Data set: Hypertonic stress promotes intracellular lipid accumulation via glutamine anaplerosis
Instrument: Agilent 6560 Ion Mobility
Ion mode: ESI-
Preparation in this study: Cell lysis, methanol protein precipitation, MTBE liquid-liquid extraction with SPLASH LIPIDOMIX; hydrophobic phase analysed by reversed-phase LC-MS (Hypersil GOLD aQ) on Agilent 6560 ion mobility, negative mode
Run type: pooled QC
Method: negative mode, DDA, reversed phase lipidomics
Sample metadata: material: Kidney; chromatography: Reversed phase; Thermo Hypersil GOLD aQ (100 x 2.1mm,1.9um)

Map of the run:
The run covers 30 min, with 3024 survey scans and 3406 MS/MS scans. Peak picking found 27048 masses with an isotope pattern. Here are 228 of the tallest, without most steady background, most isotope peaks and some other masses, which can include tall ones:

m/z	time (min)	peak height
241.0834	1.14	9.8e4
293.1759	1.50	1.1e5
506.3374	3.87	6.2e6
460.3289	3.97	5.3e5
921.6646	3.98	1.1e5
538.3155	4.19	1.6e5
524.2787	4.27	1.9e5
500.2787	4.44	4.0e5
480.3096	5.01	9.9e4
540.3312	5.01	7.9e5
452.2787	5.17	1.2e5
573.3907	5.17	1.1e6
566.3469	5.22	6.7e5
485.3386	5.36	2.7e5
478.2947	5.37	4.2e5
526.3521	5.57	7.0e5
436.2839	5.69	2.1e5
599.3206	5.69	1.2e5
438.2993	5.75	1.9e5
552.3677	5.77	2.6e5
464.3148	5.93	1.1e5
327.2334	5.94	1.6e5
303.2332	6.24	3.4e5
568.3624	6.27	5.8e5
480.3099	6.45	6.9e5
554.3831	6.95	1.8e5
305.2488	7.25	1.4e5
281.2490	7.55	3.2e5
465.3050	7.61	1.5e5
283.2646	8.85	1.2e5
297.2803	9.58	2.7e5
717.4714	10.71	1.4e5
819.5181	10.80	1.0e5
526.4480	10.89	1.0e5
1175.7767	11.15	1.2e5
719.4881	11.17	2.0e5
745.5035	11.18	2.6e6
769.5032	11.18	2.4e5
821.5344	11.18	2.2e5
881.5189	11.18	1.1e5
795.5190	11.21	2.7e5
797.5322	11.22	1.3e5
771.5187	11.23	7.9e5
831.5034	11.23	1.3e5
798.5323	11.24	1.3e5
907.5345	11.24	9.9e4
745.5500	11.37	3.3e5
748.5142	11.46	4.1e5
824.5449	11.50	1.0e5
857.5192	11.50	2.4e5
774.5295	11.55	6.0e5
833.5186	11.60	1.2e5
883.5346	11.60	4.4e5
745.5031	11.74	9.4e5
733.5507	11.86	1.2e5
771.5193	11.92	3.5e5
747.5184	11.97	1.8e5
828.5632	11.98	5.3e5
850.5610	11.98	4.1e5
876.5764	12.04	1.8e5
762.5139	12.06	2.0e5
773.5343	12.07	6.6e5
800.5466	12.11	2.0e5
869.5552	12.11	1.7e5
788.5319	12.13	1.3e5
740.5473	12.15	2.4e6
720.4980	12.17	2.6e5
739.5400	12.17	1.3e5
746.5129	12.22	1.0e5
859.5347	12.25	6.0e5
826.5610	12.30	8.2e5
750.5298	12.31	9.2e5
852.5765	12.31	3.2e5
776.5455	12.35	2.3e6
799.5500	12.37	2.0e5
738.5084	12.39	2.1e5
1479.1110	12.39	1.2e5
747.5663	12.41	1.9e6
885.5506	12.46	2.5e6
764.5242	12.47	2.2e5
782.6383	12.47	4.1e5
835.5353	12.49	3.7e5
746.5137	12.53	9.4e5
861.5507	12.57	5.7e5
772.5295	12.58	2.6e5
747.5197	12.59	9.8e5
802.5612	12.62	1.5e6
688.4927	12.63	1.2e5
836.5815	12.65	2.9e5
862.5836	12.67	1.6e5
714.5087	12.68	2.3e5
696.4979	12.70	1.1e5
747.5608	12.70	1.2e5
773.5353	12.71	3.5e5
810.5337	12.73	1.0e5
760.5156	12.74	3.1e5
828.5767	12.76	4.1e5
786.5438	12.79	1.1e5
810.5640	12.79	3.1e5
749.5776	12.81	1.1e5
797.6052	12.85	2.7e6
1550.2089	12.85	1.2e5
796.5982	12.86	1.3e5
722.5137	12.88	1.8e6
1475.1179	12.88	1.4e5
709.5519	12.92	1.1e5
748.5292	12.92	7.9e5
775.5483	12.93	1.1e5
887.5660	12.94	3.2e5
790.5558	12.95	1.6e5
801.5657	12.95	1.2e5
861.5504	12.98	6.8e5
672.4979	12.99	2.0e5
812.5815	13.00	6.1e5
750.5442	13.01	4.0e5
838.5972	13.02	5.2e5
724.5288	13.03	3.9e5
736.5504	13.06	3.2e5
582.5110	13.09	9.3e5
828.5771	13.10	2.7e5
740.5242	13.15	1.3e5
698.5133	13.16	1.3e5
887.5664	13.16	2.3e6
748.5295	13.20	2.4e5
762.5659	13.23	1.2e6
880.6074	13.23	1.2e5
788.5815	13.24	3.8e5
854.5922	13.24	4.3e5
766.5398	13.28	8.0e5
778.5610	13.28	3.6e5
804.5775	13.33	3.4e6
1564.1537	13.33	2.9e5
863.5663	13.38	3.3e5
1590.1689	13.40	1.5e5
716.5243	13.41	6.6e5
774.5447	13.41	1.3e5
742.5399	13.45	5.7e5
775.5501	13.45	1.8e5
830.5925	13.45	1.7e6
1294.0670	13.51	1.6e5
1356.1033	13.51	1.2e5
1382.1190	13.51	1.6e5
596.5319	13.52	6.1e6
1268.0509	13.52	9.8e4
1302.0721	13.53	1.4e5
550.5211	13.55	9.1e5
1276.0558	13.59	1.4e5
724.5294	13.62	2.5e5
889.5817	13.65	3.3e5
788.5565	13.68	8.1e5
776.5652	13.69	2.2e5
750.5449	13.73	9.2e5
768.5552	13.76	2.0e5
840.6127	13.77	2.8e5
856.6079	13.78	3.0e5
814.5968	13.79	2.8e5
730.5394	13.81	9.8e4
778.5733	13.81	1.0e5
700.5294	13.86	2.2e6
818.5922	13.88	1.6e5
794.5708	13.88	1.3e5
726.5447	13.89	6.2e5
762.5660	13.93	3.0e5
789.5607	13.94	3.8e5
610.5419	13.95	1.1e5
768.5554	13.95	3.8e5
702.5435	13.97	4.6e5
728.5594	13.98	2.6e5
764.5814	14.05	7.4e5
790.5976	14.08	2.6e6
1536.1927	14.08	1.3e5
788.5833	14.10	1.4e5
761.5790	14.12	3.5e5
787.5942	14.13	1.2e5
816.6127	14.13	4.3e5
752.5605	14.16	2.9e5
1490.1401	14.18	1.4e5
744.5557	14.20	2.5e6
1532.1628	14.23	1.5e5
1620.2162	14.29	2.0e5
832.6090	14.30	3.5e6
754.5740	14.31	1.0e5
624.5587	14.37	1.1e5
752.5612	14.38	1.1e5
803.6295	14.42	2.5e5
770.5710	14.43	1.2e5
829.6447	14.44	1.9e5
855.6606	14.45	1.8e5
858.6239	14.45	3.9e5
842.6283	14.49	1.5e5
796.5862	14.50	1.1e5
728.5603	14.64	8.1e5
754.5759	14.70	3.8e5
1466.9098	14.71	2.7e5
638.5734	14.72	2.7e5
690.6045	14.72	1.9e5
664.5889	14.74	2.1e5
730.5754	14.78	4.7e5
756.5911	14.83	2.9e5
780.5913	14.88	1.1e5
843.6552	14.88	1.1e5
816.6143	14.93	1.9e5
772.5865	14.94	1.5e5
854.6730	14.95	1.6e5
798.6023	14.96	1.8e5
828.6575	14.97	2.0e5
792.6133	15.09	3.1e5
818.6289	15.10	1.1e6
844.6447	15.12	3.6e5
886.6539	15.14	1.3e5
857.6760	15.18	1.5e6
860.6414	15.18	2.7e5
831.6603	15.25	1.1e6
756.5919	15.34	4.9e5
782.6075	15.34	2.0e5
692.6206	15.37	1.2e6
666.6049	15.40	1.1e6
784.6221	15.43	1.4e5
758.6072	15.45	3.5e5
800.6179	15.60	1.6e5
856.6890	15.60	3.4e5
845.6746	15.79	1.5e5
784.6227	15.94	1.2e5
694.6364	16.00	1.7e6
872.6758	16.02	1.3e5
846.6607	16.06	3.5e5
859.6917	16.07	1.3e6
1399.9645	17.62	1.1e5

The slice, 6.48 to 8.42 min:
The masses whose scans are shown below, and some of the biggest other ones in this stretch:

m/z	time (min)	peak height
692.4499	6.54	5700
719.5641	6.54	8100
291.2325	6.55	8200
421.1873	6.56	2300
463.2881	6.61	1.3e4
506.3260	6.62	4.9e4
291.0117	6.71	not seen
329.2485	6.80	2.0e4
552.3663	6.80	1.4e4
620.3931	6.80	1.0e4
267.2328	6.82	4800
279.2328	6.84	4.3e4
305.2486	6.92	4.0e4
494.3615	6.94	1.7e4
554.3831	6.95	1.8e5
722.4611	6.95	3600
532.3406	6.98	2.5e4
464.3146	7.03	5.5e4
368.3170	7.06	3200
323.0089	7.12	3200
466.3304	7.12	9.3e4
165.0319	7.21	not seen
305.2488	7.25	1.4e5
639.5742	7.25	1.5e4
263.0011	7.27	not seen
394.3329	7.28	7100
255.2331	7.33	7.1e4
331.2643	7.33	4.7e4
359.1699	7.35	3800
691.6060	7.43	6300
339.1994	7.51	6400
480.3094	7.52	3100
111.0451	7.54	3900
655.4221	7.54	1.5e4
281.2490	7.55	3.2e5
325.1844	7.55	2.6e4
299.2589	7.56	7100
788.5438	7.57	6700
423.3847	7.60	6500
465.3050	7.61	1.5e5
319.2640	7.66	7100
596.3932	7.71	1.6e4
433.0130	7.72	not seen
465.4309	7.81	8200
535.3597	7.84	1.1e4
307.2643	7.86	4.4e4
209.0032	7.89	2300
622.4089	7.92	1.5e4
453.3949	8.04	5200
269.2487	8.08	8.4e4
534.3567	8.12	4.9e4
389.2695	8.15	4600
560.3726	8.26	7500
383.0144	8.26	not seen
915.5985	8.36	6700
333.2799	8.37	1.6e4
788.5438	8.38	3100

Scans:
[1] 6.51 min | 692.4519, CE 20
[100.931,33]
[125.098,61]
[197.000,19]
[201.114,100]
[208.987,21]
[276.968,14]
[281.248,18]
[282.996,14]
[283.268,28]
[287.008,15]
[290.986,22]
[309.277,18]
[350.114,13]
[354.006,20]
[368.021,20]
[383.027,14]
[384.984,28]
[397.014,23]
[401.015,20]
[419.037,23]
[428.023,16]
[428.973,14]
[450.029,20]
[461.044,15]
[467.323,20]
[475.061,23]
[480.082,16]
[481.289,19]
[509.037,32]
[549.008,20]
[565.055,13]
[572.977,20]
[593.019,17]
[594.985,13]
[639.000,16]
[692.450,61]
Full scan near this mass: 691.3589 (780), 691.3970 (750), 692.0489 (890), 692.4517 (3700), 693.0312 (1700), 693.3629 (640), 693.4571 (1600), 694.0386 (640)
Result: Ion formula probably C35H67NO10P-. Much of the strong signal is not assigned to this ion. The spectrum may be mixed.

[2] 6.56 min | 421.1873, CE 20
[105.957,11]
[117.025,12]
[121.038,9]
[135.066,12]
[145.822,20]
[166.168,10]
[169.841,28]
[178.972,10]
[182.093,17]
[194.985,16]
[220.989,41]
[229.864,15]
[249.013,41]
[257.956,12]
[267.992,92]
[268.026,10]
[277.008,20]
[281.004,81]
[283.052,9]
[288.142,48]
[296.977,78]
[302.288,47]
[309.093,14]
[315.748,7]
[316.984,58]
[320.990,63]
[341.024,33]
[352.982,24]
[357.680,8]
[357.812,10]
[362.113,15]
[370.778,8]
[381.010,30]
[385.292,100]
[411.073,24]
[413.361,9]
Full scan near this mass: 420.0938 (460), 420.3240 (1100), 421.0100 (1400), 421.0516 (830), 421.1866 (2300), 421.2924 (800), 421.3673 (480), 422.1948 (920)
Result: No confident formula. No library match. The spectrum may be mixed.

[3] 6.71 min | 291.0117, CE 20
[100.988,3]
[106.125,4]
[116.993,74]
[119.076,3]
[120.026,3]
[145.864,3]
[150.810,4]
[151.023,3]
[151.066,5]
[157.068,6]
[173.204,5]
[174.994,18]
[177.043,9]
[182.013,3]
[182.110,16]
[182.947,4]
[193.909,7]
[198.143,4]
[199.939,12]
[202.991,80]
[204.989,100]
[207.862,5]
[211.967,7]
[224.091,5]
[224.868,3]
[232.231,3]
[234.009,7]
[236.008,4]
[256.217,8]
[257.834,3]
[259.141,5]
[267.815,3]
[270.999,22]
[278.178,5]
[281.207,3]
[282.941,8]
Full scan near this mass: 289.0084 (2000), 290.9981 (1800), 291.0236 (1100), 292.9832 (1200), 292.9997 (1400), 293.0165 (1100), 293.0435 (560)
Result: Ranked ion formulas (unconfirmed): C9H11N2O5S2- 0.33. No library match.

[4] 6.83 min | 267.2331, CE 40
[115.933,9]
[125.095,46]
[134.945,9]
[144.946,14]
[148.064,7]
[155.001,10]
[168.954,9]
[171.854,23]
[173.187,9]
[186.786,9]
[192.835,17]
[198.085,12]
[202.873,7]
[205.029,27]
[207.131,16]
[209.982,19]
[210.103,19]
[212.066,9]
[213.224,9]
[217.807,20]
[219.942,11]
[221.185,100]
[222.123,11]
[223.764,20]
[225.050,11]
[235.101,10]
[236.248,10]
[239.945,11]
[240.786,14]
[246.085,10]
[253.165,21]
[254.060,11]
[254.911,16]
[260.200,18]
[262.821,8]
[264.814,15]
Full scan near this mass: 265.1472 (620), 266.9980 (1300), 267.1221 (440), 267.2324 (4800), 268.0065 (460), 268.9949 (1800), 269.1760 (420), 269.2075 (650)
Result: Ion formula probably C17H31O2-. Much of the strong signal is not assigned to this ion.

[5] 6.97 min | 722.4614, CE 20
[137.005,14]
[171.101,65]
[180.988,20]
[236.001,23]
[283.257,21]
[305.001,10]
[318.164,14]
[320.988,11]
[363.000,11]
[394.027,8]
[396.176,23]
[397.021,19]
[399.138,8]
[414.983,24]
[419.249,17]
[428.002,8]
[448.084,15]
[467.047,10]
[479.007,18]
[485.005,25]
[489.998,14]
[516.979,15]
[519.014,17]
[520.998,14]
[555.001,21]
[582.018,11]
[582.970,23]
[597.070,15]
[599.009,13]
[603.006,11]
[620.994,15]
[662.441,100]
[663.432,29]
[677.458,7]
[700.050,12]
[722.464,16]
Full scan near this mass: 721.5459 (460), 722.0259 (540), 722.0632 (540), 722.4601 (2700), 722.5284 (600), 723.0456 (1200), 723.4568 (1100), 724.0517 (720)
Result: Ion formula probably C36H69NO11P-. The spectrum may be mixed.

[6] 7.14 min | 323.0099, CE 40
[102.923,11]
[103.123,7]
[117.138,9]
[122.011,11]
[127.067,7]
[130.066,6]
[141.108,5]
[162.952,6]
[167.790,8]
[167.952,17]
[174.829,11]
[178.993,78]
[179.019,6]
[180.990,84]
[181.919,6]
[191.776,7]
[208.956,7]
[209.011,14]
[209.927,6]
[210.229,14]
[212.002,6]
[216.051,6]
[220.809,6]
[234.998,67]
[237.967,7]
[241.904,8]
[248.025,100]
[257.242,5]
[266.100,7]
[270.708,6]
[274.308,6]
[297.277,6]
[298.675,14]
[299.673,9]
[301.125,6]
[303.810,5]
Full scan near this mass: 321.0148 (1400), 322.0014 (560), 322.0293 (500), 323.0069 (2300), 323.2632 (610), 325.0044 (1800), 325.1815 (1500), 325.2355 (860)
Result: No confident formula. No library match.

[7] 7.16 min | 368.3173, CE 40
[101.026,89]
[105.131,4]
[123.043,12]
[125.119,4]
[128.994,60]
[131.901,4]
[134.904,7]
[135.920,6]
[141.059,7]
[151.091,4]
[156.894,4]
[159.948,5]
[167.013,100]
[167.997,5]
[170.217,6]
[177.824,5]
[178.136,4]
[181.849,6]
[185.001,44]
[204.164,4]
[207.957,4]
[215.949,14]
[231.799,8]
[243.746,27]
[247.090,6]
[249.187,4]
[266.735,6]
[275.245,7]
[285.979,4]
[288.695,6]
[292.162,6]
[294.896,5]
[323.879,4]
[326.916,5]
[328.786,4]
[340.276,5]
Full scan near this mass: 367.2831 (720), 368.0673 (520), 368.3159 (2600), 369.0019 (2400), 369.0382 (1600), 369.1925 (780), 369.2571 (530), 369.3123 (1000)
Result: Ion formula probably C22H42NO3-. The spectrum may be mixed.

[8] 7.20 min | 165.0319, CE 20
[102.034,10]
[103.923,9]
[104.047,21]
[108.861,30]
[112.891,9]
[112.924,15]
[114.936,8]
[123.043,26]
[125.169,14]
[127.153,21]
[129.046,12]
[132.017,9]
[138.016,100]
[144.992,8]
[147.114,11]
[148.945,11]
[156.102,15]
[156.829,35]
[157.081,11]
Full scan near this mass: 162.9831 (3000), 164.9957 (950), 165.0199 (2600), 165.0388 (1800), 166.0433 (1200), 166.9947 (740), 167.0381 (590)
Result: No confident formula. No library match.

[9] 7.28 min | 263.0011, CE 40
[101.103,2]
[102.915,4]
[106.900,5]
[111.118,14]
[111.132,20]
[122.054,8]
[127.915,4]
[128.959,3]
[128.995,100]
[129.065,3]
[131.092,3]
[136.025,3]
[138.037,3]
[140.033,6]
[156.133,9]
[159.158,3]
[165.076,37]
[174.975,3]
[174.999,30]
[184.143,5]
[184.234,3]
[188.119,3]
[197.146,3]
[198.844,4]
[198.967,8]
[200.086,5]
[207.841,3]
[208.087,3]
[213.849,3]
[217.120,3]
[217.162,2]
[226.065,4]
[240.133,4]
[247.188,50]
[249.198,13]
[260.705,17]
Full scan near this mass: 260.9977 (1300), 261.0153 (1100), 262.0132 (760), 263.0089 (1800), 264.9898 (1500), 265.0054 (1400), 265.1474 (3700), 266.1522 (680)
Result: No confident formula. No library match.

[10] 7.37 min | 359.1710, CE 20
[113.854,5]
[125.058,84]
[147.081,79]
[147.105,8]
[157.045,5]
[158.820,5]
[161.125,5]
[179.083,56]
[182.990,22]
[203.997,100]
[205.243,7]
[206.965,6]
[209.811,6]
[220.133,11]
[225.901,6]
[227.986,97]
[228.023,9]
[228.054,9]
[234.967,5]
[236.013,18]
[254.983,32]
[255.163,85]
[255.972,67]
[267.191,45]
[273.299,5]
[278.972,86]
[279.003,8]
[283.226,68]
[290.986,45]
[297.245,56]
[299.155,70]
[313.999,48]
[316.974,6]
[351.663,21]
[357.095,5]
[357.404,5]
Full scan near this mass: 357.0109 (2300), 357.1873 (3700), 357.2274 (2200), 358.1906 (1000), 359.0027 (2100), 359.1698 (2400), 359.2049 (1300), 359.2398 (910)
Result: Ion formula probably C17H27O8-. Much of the strong signal is not assigned to this ion. The spectrum may be mixed.

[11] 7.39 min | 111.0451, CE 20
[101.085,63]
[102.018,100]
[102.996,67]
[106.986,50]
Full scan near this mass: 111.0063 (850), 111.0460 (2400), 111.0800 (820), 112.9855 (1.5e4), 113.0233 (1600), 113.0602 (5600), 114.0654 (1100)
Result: Ion formula probably C6H7O2-. Much of the strong signal is not assigned to this ion.

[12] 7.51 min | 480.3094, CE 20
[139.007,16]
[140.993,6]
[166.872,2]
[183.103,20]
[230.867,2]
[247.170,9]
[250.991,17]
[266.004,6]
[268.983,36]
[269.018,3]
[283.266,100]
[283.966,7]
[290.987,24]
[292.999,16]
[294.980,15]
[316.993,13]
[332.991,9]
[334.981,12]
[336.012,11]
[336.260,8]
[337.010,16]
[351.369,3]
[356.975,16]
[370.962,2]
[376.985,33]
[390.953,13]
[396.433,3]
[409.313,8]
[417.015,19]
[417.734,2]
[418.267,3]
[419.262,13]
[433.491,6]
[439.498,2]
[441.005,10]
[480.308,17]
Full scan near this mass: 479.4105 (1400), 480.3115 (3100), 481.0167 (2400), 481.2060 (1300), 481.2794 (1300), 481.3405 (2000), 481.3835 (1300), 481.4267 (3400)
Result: Ion formula probably C23H47NO7P-. Much of the strong signal is not assigned to this ion.

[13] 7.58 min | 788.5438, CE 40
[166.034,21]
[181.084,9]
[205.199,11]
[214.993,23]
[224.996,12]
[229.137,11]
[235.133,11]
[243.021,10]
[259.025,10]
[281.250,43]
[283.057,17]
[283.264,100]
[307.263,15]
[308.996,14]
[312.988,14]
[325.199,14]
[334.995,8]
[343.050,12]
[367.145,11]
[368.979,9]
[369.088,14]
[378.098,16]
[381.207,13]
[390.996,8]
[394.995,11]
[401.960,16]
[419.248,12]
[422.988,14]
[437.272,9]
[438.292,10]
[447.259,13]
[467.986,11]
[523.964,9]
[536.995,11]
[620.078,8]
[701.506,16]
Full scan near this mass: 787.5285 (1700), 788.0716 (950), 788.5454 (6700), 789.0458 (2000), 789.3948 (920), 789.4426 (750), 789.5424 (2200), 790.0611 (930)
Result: Ion formula probably C42H79NO10P-.

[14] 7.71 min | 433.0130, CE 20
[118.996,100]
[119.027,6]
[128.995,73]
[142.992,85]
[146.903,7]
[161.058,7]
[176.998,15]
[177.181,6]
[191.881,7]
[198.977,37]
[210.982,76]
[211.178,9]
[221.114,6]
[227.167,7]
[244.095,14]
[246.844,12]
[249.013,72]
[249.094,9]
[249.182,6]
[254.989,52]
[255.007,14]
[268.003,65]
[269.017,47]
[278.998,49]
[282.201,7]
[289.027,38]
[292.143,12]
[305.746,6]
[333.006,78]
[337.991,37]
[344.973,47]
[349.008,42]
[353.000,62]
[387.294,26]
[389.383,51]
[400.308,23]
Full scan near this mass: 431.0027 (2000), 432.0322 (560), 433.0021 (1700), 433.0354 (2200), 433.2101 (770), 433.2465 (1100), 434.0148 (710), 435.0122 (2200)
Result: Ion formula probably C18H13ClF3O5S-. Confidence 0.59.
Candidates for C18H14ClF3O5S [M-H]-, with the chance of each: 0.11 CS(=O)(=O)c1ccc(-c2cc(Cl)cc3c2OC(C(F)(F)F)C(C(=O)O)C3)cc1 | 0.07 CS(=O)(=O)c1ccccc1-c1cc(Cl)cc2c1OC(C(F)(F)F)C(C(=O)O)C2 | 0.82 something else
Peaks: m/z 353.000 C17H9ClF3OS- loss of CH4O4 | m/z 210.982 C6H5ClFO5- | m/z 198.977 C6H3ClF3O2- | m/z 161.058 C8H8F3- | m/z 119.027 C5H8ClO-

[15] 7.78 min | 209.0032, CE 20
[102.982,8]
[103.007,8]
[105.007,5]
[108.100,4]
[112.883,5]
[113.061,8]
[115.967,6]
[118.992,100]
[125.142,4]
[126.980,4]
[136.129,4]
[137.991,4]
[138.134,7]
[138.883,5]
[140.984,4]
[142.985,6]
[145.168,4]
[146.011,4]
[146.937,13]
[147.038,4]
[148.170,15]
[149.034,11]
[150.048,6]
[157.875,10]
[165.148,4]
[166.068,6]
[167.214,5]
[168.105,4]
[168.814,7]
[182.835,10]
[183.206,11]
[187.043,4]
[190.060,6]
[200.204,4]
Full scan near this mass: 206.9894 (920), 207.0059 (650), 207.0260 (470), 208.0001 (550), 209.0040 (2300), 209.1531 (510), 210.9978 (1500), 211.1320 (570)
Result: Ranked ion formulas (unconfirmed): C8H5N2O3S- 0.10. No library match.

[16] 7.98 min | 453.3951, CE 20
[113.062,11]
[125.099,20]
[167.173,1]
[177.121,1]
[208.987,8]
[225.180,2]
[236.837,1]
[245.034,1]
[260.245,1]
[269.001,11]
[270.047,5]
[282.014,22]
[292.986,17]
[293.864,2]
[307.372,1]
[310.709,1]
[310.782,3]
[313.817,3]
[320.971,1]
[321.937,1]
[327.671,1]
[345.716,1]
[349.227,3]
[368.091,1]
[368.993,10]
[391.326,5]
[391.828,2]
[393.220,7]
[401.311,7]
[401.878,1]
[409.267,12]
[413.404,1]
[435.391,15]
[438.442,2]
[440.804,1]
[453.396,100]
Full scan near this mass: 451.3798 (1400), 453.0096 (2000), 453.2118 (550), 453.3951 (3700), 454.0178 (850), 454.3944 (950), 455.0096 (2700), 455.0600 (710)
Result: Ion formula probably C28H53O4-. The spectrum may be mixed.

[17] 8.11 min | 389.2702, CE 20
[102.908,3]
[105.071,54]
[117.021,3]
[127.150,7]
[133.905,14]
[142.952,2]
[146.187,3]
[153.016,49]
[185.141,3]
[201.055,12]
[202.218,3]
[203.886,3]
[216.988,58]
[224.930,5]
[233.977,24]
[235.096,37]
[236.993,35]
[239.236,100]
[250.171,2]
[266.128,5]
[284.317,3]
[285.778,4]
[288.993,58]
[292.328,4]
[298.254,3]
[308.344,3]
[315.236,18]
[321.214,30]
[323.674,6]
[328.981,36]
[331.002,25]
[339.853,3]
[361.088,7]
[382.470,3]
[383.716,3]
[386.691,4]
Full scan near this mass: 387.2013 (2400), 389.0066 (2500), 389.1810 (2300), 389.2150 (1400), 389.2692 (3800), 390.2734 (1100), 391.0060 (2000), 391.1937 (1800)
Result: Ion formula probably C24H37O4-. Much of the strong signal is not assigned to this ion. The spectrum may be mixed.

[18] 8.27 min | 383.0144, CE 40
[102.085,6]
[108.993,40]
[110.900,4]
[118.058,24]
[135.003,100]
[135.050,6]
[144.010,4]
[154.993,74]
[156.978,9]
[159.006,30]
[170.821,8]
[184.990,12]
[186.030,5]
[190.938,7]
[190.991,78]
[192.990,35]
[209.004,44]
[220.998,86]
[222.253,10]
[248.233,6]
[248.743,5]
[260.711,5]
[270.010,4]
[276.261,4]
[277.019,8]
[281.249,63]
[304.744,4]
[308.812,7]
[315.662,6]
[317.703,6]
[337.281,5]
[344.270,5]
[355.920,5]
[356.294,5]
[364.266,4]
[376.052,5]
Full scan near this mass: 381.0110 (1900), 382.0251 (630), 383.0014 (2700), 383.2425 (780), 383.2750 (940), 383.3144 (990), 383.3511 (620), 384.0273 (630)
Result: Ranked ion formulas (unconfirmed): C11H16N2O7PS2- 0.11. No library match.

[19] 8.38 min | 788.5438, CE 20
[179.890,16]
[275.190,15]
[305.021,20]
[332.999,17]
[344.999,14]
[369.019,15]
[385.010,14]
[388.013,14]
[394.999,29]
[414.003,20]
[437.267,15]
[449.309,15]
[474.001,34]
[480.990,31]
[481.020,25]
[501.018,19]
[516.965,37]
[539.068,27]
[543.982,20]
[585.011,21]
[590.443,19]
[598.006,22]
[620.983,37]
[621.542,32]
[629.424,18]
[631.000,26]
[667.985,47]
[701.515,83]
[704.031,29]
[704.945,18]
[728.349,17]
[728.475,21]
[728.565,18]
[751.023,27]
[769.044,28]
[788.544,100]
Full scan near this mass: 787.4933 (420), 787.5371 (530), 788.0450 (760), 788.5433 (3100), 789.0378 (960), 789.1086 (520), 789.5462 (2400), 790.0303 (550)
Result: Ion formula probably C42H79NO10P-. The spectrum may be mixed.

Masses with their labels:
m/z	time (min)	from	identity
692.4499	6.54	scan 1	tentatively C35H67NO10P- (the spectrum may be mixed)
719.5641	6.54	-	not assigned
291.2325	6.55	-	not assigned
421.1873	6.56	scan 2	not assigned
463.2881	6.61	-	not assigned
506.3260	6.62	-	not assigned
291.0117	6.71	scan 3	not assigned
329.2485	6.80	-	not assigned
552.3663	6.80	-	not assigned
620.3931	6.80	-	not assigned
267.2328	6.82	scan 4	tentatively C17H31O2- (the spectrum may be mixed)
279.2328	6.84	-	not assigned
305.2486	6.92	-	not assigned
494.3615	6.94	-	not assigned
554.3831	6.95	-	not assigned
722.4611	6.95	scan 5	tentatively C36H69NO11P- (the spectrum may be mixed)
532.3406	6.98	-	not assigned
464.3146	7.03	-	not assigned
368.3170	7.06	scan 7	tentatively C22H42NO3- (the spectrum may be mixed)
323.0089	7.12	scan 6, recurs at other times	not assigned (perhaps background, or a peak's tail)
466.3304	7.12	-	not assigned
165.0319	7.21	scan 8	not assigned
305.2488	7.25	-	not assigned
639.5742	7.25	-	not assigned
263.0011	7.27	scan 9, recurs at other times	not assigned (perhaps background, or a peak's tail)
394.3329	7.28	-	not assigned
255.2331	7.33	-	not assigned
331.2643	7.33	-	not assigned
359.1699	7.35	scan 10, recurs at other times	tentatively C17H27O8- (the spectrum may be mixed) (perhaps background, or a peak's tail)
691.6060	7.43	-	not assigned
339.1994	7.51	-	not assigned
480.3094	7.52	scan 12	tentatively C23H47NO7P- (the spectrum may be mixed)
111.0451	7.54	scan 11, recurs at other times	tentatively C6H7O2- (the spectrum may be mixed) (perhaps background, or a peak's tail)
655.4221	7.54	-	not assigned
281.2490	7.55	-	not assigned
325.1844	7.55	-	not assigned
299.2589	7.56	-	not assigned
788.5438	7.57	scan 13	tentatively C42H79NO10P-
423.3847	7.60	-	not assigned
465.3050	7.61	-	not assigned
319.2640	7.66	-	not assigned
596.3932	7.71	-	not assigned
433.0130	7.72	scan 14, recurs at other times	tentatively C18H13ClF3O5S- (not in the survey scan, so doubtful) (perhaps background, or a peak's tail)
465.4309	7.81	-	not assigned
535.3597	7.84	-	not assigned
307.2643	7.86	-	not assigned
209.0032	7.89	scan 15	not assigned
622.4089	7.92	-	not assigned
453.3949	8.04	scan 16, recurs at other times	tentatively C28H53O4- (the spectrum may be mixed) (perhaps background, or a peak's tail)
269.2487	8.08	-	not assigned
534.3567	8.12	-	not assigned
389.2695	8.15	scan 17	tentatively C24H37O4- (the spectrum may be mixed)
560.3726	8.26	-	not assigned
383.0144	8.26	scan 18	not assigned
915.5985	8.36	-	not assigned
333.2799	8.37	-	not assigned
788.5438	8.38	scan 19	tentatively C42H79NO10P- (the spectrum may be mixed)